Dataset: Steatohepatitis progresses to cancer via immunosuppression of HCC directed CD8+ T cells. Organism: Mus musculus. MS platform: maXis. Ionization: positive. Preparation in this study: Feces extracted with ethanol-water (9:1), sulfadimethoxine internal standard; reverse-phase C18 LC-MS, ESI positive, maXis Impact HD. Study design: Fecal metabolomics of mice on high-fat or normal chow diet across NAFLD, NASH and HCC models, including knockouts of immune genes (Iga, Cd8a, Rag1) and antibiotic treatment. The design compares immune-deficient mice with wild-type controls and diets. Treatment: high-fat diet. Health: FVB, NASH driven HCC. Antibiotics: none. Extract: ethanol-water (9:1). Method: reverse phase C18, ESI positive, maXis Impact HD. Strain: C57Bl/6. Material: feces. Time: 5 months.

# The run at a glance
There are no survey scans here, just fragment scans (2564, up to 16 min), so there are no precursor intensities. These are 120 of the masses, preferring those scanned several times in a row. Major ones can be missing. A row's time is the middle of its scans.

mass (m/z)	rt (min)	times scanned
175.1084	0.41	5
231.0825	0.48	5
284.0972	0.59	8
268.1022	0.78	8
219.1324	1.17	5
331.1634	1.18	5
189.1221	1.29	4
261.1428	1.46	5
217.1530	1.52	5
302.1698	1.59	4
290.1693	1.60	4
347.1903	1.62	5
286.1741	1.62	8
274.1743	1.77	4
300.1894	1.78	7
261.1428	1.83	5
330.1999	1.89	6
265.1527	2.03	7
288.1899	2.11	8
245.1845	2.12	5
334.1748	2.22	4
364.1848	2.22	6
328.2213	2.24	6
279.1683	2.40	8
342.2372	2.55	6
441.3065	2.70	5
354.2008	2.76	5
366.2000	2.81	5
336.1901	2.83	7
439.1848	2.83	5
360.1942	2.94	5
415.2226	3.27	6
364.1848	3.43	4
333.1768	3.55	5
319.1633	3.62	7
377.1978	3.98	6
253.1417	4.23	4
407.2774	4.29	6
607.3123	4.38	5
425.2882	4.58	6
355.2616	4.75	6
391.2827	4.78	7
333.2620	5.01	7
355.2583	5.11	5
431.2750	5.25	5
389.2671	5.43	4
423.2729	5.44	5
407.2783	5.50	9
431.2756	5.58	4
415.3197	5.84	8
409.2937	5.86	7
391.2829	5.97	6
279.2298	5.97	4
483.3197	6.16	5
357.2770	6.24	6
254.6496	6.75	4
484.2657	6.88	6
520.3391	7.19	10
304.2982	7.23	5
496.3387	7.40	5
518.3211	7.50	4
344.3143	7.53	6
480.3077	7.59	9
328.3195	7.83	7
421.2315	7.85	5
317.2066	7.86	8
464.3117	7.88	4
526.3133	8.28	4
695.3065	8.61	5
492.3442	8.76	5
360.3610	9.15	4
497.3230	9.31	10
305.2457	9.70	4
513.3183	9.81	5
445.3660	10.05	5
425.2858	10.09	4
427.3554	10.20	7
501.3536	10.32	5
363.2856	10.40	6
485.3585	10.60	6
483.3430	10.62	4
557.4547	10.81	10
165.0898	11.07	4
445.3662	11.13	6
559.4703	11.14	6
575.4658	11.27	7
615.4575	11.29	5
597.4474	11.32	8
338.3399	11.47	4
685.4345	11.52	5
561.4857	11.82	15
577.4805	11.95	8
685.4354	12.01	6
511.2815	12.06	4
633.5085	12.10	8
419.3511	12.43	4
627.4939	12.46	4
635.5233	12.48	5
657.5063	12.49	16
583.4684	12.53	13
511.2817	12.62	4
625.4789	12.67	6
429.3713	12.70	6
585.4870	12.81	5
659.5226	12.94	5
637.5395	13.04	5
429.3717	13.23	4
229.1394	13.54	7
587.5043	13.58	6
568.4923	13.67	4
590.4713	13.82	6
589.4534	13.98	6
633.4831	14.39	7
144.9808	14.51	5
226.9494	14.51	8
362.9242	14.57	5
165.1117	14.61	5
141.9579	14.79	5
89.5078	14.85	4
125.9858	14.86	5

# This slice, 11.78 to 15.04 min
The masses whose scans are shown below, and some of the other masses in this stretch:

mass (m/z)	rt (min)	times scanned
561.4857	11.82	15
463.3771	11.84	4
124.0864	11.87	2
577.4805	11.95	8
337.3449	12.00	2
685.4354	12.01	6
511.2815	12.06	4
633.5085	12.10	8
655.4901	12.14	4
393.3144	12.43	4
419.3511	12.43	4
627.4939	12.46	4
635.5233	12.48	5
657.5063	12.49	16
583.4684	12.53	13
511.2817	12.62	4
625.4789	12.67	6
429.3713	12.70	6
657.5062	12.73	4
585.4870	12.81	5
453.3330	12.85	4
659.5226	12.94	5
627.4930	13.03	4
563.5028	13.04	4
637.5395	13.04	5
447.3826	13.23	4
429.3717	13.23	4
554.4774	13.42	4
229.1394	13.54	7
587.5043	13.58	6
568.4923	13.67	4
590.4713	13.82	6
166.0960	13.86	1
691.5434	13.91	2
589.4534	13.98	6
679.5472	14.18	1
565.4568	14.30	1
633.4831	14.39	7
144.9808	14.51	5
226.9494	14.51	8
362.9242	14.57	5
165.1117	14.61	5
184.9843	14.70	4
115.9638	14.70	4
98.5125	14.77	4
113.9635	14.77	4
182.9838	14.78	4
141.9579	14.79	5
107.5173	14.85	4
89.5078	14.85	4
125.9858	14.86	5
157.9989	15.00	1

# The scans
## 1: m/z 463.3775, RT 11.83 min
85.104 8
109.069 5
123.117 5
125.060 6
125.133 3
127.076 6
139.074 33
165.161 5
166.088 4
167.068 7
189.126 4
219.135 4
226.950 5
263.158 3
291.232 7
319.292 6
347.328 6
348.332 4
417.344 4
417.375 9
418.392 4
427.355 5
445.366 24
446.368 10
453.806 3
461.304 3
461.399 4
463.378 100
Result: Tentative composition C29H51O4+.
Ranked candidates for C29H50O4 [M+H]+: Alpha-Tocospiro A, CC(=O)C1(O)C(C)=C(C)C(=O)C12CCC(C)(CCCC(C)CCCC(C)CCCC(C)C)O2 20%; CC(=O)C12OC(C)(CCCC(C)CCCC(C)CCCC(C)C)CCC1(O)C(=O)C(C)=C2C 7%; CC1=C2CCC(C)(CCCC(C)CCCC(C)CCCC(C)C)OC23OC3(C)C(C)(O)C1=O 5%; other 68%
Annotated peaks: 123.117 C9H15+; 125.060 C7H9O2+; 127.076 C7H11O2+; 139.074 C8H11O2+; 189.126 C13H17O+; 219.135 C14H19O2+; 291.232 C19H31O2+; 347.328 C24H43O+; 427.355 C29H47O2+ (loss of 2 H2O); 445.366 C29H49O3+ (loss of H2O); 463.378 C29H51O4+ precursor

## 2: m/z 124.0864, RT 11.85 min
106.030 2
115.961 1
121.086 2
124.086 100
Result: Tentative composition C6H10N3+.

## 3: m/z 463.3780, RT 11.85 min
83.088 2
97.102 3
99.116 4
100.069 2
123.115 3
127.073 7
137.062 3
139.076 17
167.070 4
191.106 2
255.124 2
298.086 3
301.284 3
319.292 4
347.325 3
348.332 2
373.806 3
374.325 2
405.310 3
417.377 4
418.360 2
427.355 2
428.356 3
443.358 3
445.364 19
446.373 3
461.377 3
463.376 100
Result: Tentative composition C29H51O4+. A better scan would help confirm this.

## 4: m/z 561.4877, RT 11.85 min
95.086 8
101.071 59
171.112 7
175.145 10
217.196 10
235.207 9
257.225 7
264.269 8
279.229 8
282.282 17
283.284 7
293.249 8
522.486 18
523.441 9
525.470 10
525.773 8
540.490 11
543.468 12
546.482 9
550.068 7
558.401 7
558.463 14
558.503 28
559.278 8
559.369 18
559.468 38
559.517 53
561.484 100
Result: Tentative composition C36H65O4+. A better scan would help confirm this. Some main peaks are unassigned, so the spectrum may be mixed.

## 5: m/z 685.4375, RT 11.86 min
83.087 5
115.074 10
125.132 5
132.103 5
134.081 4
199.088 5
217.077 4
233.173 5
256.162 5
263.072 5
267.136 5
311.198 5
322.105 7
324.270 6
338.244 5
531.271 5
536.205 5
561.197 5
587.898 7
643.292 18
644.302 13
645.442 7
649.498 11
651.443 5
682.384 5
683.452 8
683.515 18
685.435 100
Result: Tentative composition C42H63NaO4P+. This ion alone may not settle the call.

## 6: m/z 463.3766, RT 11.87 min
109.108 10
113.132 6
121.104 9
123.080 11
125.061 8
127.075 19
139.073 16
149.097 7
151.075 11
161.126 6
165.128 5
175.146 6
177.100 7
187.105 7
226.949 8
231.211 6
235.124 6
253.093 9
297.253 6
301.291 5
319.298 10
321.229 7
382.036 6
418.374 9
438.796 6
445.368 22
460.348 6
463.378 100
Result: Tentative composition C29H51O4+.

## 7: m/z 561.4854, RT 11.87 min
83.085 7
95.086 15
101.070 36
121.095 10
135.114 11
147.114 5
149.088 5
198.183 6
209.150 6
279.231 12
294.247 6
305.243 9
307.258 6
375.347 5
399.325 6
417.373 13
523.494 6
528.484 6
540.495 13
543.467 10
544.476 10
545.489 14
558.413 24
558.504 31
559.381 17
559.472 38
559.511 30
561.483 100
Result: Tentative composition C36H65O4+. A better scan would help confirm this.

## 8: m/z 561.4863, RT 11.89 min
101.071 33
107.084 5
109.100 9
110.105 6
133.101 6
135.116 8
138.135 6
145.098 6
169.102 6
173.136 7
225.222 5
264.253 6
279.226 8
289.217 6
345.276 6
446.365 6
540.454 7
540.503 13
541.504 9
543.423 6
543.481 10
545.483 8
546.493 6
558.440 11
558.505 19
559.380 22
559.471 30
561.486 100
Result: Tentative composition C36H65O4+. A better scan would help confirm this.

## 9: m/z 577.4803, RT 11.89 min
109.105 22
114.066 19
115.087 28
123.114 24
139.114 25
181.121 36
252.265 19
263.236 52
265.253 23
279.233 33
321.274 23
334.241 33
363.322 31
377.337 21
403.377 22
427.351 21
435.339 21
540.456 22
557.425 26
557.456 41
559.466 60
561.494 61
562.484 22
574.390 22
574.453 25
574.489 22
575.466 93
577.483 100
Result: Tentative composition C36H65O5+. A better scan would help confirm this.

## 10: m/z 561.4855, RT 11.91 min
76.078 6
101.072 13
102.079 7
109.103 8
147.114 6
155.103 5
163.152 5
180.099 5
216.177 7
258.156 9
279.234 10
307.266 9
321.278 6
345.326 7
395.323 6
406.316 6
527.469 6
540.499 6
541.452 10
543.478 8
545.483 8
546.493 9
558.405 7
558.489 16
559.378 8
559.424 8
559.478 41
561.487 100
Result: Tentative composition C36H65O4+. A better scan would help confirm this.

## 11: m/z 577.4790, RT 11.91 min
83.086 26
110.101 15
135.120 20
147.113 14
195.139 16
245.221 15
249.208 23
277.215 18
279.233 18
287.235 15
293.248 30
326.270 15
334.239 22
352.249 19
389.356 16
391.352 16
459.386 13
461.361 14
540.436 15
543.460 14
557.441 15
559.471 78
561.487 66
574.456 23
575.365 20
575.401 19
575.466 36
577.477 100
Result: Tentative composition C36H65O5+.

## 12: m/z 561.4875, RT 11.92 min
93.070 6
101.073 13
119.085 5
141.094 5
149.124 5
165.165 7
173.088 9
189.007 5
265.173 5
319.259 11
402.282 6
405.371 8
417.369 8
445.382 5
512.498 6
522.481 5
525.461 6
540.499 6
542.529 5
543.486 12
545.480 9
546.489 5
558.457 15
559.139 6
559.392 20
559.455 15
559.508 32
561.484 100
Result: Tentative composition C36H65O4+. A better scan would help confirm this.

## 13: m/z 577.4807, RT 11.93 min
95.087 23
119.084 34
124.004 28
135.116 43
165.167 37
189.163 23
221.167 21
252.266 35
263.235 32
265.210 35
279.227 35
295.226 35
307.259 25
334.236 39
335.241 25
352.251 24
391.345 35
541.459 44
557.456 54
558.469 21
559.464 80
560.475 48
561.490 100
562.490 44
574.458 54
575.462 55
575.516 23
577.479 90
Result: Tentative composition C36H65O5+.

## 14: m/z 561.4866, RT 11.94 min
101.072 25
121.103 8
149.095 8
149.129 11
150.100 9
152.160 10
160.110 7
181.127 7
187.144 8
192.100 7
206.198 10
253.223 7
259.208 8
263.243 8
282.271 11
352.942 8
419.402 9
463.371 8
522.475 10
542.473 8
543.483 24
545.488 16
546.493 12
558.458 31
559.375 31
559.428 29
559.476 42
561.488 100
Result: Tentative composition C36H65O4+. A better scan would help confirm this.

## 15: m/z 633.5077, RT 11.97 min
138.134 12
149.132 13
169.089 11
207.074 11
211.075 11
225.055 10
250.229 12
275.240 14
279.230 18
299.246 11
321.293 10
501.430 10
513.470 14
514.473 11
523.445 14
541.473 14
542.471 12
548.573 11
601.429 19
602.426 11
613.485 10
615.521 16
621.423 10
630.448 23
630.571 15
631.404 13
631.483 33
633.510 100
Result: Tentative composition C39H69O6+. A better scan would help confirm this.

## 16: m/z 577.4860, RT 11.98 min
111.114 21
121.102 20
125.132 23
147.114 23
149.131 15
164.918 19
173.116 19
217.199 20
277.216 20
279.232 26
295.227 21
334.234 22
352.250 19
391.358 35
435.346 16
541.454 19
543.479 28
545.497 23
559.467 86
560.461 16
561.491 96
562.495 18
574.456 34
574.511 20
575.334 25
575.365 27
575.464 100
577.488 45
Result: Tentative composition C36H65O5+. A better scan would help confirm this.

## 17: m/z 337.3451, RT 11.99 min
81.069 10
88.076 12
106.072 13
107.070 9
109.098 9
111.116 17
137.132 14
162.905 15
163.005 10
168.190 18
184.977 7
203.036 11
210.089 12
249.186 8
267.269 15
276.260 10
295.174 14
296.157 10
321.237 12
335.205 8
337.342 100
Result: Tentative composition C23H45O+. This ion alone may not settle the call.

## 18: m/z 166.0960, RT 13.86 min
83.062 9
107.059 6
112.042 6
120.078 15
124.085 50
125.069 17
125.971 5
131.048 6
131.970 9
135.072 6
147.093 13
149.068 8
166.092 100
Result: Precursor loses NH3 to 149.068, C2H2O to 124.085.

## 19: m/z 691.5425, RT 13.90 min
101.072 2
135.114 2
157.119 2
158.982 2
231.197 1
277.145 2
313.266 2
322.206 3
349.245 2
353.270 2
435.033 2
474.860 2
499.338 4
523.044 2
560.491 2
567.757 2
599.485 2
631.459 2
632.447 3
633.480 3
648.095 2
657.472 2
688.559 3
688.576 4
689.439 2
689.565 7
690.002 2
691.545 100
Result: By mass alone: 101.072 C4H9N2O+.

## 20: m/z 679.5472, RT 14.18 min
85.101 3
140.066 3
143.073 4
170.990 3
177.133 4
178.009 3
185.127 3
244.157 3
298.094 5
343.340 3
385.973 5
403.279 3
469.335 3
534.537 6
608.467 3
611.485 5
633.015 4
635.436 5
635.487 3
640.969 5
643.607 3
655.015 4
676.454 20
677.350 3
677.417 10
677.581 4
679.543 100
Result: Precursor loses C5H8 to 611.485. By mass alone: 85.101 C6H13+.

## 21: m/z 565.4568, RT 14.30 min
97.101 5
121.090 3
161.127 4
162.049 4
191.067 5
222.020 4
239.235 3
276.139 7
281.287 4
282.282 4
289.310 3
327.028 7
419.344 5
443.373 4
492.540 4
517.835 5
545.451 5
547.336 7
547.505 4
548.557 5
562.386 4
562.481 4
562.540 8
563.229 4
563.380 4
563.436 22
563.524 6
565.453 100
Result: Precursor loses HF to 545.451. By mass alone: 97.101 C7H13+.

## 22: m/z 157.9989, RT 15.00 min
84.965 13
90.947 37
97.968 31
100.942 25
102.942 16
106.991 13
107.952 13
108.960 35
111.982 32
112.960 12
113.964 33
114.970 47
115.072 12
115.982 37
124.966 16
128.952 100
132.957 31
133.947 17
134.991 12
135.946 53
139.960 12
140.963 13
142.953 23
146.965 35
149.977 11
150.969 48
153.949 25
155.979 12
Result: Likely inorganic or metal-containing ion. A better scan would help confirm this.

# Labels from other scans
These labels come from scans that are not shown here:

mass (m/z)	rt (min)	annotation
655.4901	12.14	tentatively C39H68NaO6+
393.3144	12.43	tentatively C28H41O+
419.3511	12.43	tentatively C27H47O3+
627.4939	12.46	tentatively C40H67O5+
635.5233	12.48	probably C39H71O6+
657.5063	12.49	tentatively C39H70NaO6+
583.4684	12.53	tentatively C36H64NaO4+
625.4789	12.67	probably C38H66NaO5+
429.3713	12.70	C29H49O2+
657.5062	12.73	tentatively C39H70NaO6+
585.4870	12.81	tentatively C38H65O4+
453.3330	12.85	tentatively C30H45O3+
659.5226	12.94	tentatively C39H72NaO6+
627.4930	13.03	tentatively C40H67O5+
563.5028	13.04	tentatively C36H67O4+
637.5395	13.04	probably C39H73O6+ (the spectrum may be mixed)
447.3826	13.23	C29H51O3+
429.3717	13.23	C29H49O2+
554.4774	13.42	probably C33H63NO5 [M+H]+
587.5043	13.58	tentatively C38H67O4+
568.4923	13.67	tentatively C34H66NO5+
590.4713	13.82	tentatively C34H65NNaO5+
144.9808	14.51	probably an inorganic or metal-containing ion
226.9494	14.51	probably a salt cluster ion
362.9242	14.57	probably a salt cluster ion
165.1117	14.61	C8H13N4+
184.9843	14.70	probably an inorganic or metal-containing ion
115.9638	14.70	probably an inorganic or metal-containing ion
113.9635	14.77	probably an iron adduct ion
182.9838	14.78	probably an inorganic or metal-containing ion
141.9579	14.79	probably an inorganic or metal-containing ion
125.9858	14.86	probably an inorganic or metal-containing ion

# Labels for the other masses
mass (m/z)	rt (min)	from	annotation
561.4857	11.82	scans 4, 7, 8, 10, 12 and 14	tentatively C36H65O4+ (the spectrum may be mixed)
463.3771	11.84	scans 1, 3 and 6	tentatively C29H51O4+
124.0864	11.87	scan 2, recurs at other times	tentatively C6H10N3+ (perhaps background, or a peak's tail)
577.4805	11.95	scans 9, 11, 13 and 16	tentatively C36H65O5+
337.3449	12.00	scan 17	tentatively C23H45O+
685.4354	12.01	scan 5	tentatively C42H63NaO4P+
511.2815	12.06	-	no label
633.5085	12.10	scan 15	tentatively C39H69O6+
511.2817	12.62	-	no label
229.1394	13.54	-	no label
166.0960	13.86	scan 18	no label
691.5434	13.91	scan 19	no label
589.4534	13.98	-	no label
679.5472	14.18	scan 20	no label
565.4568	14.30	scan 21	no label
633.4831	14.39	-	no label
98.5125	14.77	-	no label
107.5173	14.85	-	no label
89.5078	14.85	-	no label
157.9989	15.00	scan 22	probably an inorganic or metal-containing ion